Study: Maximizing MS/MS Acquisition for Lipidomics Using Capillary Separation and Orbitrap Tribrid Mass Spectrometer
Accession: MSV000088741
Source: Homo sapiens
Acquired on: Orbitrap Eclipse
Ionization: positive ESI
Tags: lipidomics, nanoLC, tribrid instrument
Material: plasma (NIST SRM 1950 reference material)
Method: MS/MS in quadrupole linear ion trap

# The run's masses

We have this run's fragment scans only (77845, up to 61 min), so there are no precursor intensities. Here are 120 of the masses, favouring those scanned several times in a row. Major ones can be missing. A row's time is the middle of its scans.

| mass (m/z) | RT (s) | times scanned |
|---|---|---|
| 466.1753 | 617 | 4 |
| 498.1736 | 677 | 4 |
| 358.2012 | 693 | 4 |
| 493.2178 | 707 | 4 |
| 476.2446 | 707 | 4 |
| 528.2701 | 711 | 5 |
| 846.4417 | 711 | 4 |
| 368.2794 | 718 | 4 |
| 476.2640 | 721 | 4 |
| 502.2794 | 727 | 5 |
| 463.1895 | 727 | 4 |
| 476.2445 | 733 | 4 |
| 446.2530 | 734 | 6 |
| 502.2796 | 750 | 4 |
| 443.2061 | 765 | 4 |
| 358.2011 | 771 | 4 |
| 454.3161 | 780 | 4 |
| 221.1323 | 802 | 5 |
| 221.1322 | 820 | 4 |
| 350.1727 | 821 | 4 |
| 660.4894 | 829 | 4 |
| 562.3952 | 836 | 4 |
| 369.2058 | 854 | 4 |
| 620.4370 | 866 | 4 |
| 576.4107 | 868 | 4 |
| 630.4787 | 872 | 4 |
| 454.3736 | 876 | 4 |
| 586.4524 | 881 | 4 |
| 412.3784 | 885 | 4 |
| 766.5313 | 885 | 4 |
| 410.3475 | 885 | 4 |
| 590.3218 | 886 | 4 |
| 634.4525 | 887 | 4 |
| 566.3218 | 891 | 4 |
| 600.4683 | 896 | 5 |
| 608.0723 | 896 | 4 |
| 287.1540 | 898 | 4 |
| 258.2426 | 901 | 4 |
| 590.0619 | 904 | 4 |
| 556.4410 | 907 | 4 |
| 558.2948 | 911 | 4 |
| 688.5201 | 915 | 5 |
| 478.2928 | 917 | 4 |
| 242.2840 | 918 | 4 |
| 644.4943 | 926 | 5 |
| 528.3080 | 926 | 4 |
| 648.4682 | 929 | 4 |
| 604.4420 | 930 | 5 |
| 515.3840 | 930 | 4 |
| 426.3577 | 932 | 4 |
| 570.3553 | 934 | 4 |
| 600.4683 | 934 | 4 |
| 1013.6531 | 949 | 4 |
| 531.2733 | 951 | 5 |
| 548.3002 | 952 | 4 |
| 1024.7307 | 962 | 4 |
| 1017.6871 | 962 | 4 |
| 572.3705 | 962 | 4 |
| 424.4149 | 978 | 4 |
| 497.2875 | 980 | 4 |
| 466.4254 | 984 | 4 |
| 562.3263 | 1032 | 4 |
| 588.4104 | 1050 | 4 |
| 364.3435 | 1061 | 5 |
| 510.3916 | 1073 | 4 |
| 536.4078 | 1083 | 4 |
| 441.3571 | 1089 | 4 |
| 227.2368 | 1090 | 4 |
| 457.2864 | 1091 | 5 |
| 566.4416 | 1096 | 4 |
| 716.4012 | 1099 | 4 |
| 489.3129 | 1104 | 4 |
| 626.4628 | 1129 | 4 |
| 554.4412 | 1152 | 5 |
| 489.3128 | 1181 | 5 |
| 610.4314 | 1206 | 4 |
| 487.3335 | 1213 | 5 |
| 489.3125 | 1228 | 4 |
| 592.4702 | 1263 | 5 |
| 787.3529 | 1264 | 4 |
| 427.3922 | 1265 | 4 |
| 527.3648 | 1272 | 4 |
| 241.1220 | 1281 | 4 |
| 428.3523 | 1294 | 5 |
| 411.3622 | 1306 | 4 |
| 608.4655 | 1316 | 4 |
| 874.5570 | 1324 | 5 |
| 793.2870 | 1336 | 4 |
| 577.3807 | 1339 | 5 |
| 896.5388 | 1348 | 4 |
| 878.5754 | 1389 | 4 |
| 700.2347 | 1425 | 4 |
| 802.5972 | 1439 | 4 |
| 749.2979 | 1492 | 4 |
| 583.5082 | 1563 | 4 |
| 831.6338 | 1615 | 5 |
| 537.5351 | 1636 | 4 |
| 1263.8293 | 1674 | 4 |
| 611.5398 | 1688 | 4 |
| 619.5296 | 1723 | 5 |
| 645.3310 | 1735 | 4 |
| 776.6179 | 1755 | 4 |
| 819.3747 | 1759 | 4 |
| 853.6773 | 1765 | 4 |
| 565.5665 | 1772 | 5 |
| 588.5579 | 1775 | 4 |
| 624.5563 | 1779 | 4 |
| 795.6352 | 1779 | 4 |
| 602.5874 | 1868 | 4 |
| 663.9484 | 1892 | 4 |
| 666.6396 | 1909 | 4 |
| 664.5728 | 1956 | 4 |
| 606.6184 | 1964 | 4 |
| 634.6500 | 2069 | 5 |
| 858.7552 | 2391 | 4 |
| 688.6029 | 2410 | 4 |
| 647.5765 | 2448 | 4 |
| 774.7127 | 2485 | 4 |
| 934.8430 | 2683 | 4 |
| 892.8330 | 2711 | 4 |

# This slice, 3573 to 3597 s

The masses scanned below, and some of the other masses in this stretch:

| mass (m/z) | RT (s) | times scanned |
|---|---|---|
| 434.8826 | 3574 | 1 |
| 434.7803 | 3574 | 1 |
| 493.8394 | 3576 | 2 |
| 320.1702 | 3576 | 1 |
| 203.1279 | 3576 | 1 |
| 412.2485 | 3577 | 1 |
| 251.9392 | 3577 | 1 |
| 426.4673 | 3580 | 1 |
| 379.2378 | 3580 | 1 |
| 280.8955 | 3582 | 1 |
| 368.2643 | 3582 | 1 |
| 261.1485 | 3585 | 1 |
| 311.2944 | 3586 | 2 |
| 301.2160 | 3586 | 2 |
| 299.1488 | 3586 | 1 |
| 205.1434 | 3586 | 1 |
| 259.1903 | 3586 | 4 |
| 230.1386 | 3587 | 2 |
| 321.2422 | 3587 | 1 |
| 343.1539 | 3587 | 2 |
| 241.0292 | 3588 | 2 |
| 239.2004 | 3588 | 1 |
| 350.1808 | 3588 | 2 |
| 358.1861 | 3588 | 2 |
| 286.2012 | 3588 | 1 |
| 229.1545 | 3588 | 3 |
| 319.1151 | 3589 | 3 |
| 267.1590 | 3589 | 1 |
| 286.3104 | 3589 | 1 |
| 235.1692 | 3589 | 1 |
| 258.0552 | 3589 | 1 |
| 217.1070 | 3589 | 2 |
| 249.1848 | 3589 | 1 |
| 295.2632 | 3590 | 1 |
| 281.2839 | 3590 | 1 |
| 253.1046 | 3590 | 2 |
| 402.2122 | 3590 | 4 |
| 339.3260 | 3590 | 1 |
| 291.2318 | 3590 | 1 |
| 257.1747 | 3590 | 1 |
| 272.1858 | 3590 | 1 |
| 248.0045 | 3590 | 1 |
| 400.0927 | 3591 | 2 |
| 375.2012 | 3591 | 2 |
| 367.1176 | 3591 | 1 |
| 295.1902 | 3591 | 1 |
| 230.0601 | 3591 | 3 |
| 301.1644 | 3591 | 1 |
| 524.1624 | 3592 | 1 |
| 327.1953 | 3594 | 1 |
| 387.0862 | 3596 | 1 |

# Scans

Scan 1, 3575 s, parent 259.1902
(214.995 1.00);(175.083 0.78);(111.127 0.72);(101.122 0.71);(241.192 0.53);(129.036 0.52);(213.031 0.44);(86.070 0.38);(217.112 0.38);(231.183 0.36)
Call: No confident formula. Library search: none.

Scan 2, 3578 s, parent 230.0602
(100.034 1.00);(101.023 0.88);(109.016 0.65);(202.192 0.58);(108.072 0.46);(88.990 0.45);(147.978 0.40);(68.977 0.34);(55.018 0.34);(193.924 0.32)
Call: No confident formula. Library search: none.

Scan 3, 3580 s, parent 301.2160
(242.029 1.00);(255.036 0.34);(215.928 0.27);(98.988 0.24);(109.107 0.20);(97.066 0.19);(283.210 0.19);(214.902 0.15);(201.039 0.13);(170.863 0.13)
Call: Tentative composition C20H29O2+. Much of the strong signal is not assigned to this ion.

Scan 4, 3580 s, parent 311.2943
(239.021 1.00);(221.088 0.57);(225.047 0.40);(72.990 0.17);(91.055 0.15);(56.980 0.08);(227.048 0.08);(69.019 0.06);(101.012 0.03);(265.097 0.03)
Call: Tentative composition C20H39O2+. Much of the strong signal is not assigned to this ion.

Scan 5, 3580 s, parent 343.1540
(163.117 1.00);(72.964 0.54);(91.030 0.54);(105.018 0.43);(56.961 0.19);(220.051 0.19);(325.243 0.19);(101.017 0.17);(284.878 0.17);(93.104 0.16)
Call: Tentative composition C20H23O5+. A better scan would help confirm this. Much of the strong signal is not assigned to this ion.

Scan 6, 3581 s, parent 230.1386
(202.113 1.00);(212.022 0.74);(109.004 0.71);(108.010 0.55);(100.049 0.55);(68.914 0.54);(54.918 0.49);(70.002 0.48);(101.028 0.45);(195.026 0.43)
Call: Tentative composition C11H20NO4+. Much of the strong signal is not assigned to this ion.

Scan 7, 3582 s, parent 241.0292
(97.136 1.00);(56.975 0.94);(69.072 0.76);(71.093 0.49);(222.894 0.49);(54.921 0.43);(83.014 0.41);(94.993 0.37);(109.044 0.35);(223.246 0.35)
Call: Tentative composition C12H10NaO2S+. This ion alone may not settle the call. Much of the strong signal is not assigned to this ion.

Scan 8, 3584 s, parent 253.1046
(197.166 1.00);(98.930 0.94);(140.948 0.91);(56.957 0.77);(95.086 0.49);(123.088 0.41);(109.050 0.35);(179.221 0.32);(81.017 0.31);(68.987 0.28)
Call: Tentative composition C11H18NaO5+. This spectrum alone may not be enough to confirm it. Much of the strong signal is not assigned to this ion.

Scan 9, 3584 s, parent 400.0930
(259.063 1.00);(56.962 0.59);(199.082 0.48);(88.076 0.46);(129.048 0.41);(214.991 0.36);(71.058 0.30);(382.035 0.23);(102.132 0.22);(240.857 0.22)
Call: No confident formula. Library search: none.

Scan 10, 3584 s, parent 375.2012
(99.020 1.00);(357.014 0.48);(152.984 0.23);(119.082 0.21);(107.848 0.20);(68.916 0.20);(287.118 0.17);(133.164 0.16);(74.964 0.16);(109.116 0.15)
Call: No confident formula. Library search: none.

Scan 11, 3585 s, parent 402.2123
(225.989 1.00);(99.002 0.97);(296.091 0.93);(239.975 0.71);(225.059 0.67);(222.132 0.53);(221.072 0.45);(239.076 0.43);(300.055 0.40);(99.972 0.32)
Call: Likely siloxane background ion. A better scan would help confirm this. Estimated probability 0.93.

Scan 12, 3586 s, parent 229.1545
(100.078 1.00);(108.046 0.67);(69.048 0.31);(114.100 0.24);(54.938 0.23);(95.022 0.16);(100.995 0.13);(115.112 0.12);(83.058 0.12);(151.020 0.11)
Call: Tentative composition C11H21N2O3+. A better scan would help confirm this. Much of the strong signal is not assigned to this ion.

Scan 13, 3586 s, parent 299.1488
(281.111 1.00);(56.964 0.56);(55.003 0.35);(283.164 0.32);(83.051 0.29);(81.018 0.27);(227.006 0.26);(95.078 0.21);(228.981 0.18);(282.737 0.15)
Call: No confident formula. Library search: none.

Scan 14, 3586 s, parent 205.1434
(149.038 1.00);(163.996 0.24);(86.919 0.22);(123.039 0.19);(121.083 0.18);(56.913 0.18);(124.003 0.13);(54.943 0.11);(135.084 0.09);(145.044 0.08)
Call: Tentative composition C10H21O4+. Much of the strong signal is not assigned to this ion.

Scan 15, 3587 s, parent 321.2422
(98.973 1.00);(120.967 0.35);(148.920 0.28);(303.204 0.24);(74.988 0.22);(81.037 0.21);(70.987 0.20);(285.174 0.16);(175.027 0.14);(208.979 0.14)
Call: Tentative composition C20H33O3+. Much of the strong signal is not assigned to this ion.

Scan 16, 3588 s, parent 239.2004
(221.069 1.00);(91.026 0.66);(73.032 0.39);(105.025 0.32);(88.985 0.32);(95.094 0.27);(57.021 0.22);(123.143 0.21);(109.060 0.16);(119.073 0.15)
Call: Tentative composition C15H27O2+. Much of the strong signal is not assigned to this ion.

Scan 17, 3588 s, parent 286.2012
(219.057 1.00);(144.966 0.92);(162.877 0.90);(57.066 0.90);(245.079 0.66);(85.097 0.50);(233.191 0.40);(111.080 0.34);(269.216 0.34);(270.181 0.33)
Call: Tentative composition C15H28NO4+. Much of the strong signal is not assigned to this ion.

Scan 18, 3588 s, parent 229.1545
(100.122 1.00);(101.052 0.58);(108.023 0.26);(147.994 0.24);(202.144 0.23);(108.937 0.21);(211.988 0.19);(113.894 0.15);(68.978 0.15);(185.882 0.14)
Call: Tentative composition C11H21N2O3+. A better scan would help confirm this. Much of the strong signal is not assigned to this ion.

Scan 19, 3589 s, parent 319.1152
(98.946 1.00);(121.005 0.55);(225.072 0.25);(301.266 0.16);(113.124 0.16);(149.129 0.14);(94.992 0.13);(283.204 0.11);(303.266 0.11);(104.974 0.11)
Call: Tentative composition C15H20NaO6+. Much of the strong signal is not assigned to this ion.

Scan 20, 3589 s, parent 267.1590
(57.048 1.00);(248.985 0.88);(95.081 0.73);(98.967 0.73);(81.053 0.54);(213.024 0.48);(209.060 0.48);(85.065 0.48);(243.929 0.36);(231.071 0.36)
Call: Tentative composition C15H23O4+. Much of the strong signal is not assigned to this ion.

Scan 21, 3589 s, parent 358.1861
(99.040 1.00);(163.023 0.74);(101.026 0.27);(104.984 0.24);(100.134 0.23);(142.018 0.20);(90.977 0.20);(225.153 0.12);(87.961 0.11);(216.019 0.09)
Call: Tentative composition C17H28NO7+. Much of the strong signal is not assigned to this ion.

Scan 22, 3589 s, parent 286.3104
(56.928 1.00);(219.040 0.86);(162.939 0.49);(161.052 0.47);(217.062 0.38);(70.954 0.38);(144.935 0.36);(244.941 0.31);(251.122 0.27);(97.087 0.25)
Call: Tentative composition C18H40NO+. Much of the strong signal is not assigned to this ion.

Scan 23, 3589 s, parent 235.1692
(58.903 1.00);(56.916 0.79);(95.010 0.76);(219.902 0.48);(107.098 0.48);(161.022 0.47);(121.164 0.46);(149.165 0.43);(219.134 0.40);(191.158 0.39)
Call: Tentative composition C15H23O2+. Much of the strong signal is not assigned to this ion.

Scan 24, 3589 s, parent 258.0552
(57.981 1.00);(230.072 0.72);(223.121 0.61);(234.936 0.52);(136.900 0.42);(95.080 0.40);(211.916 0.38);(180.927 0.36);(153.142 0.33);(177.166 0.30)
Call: Tentative composition C12H13NNaO2S+. This ion alone may not settle the call. Much of the strong signal is not assigned to this ion.

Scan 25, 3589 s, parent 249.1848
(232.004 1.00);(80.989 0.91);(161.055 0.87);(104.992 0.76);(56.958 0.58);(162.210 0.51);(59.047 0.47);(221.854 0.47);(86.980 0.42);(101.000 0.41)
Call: Tentative composition C16H25O2+. Much of the strong signal is not assigned to this ion.

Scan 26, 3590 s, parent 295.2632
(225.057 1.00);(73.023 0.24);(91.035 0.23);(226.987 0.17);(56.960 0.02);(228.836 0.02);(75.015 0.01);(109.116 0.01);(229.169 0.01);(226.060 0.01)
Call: Tentative composition C19H35O2+. Much of the strong signal is not assigned to this ion.

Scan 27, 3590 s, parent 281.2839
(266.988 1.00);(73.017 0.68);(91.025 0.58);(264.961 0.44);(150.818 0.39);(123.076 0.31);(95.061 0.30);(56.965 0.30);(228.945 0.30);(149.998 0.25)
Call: No confident formula. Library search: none.

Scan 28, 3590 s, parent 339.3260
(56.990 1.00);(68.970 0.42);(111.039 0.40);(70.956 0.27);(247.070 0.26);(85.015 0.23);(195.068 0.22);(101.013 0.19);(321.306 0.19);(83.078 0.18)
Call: Tentative composition C22H43O2+. Much of the strong signal is not assigned to this ion.

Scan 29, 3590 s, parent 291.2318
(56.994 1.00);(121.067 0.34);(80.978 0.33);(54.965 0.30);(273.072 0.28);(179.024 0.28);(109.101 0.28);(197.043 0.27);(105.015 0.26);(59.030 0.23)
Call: Tentative composition C19H31O2+. Much of the strong signal is not assigned to this ion.

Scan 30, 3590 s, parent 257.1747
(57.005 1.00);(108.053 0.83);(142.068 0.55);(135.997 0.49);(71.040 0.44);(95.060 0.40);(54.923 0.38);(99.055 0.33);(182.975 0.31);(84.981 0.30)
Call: No confident formula. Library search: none.

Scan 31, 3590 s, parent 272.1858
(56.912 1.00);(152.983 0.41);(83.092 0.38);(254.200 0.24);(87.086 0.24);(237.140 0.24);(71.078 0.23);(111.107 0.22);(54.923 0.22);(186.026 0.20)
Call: Tentative composition C14H26NO4+. Much of the strong signal is not assigned to this ion.

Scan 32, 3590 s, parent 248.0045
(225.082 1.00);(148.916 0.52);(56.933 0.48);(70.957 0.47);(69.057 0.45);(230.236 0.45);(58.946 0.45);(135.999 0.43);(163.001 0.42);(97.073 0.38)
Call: No confident formula. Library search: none.

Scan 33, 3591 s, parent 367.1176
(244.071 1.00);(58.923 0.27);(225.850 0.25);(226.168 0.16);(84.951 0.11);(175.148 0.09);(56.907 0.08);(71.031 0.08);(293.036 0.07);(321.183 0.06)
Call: Tentative composition C21H19O6+.

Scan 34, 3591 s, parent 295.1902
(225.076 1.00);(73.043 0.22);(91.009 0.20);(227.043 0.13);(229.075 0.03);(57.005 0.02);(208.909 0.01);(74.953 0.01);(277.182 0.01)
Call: Likely siloxane background ion. A better scan would help confirm this. Estimated probability 0.93.

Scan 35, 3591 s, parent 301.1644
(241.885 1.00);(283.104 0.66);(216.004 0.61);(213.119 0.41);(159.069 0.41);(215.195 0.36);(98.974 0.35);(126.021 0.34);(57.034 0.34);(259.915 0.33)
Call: No confident formula. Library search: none.

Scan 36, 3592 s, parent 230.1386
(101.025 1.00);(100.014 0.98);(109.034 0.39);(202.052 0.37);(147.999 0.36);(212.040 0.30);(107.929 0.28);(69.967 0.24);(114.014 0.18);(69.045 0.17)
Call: Tentative composition C11H20NO4+.

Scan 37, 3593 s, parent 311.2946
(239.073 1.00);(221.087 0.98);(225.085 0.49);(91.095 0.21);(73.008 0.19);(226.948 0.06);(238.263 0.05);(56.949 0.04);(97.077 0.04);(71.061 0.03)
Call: Tentative composition C20H39O2+. Much of the strong signal is not assigned to this ion.

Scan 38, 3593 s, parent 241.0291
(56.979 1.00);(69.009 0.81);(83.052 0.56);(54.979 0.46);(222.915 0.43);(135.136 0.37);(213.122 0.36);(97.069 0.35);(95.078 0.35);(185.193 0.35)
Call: No confident formula. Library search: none.

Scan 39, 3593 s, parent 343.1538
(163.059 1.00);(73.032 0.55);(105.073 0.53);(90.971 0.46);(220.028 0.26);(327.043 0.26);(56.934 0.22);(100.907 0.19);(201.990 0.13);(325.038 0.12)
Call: Tentative composition C20H23O5+. Much of the strong signal is not assigned to this ion.

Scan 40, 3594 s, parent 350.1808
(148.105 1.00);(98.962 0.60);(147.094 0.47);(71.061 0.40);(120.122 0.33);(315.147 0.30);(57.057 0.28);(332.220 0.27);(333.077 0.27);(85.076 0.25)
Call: No confident formula. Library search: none.

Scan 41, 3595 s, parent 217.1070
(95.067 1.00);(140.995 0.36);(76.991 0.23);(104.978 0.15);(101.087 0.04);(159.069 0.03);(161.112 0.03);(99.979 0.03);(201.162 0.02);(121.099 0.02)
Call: Tentative composition C10H17O5+. This ion alone may not settle the call. Much of the strong signal is not assigned to this ion.

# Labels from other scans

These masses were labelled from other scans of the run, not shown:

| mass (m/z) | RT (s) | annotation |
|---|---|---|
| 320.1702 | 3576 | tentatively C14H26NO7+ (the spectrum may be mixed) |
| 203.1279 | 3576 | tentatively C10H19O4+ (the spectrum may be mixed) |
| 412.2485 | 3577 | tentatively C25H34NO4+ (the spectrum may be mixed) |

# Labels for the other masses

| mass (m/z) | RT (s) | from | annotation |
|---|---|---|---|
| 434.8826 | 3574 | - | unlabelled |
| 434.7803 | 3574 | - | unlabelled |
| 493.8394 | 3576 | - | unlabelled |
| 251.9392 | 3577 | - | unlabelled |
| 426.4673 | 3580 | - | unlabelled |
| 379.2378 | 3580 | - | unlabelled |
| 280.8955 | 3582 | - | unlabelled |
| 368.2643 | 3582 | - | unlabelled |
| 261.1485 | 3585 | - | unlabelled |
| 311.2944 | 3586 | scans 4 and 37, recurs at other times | tentatively C20H39O2+ (the spectrum may be mixed) (perhaps background, or a peak's tail) |
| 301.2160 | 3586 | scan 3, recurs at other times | tentatively C20H29O2+ (the spectrum may be mixed) (perhaps background, or a peak's tail) |
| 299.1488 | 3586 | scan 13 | unlabelled |
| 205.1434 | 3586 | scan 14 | tentatively C10H21O4+ (the spectrum may be mixed) |
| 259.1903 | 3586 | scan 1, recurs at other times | unlabelled (perhaps background, or a peak's tail) |
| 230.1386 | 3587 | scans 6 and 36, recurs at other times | tentatively C11H20NO4+ (the spectrum may be mixed) (perhaps background, or a peak's tail) |
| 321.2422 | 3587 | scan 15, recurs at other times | tentatively C20H33O3+ (the spectrum may be mixed) (perhaps background, or a peak's tail) |
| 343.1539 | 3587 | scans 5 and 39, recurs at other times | tentatively C20H23O5+ (the spectrum may be mixed) (perhaps background, or a peak's tail) |
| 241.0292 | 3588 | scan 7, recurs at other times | tentatively C12H10NaO2S+ (the spectrum may be mixed) (perhaps background, or a peak's tail) |
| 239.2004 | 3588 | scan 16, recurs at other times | tentatively C15H27O2+ (the spectrum may be mixed) (perhaps background, or a peak's tail) |
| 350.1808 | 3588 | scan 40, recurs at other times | unlabelled (perhaps background, or a peak's tail) |
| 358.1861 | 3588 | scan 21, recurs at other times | tentatively C17H28NO7+ (the spectrum may be mixed) (perhaps background, or a peak's tail) |
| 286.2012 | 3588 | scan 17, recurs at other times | tentatively C15H28NO4+ (the spectrum may be mixed) (perhaps background, or a peak's tail) |
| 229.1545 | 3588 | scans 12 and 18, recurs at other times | tentatively C11H21N2O3+ (the spectrum may be mixed) (perhaps background, or a peak's tail) |
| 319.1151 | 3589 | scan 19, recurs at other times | tentatively C15H20NaO6+ (the spectrum may be mixed) (perhaps background, or a peak's tail) |
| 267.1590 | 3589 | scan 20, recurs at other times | tentatively C15H23O4+ (the spectrum may be mixed) (perhaps background, or a peak's tail) |
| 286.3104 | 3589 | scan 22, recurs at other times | tentatively C18H40NO+ (the spectrum may be mixed) (perhaps background, or a peak's tail) |
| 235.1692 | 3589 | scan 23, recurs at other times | tentatively C15H23O2+ (the spectrum may be mixed) (perhaps background, or a peak's tail) |
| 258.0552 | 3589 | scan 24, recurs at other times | tentatively C12H13NNaO2S+ (the spectrum may be mixed) (perhaps background, or a peak's tail) |
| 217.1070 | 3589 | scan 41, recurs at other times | tentatively C10H17O5+ (the spectrum may be mixed) (perhaps background, or a peak's tail) |
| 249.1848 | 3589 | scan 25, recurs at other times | tentatively C16H25O2+ (the spectrum may be mixed) (perhaps background, or a peak's tail) |
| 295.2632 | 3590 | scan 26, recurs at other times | tentatively C19H35O2+ (the spectrum may be mixed) (perhaps background, or a peak's tail) |
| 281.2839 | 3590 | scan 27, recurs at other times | unlabelled (perhaps background, or a peak's tail) |
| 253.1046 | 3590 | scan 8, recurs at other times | tentatively C11H18NaO5+ (the spectrum may be mixed) (perhaps background, or a peak's tail) |
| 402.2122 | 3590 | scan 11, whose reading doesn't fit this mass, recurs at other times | unlabelled (perhaps background, or a peak's tail) |
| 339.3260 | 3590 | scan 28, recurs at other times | tentatively C22H43O2+ (the spectrum may be mixed) (perhaps background, or a peak's tail) |
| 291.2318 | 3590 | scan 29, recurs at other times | tentatively C19H31O2+ (the spectrum may be mixed) (perhaps background, or a peak's tail) |
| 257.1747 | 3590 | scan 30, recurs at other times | unlabelled (perhaps background, or a peak's tail) |
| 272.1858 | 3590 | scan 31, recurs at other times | tentatively C14H26NO4+ (the spectrum may be mixed) (perhaps background, or a peak's tail) |
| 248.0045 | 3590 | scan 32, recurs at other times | unlabelled (perhaps background, or a peak's tail) |
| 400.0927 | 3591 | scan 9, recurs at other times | unlabelled (perhaps background, or a peak's tail) |
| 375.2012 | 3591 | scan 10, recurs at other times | unlabelled (perhaps background, or a peak's tail) |
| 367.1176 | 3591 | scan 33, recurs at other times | tentatively C21H19O6+ (perhaps background, or a peak's tail) |
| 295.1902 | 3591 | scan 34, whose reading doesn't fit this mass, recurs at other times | unlabelled (perhaps background, or a peak's tail) |
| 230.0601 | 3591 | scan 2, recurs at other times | unlabelled (perhaps background, or a peak's tail) |
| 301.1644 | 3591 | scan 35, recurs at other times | unlabelled (perhaps background, or a peak's tail) |
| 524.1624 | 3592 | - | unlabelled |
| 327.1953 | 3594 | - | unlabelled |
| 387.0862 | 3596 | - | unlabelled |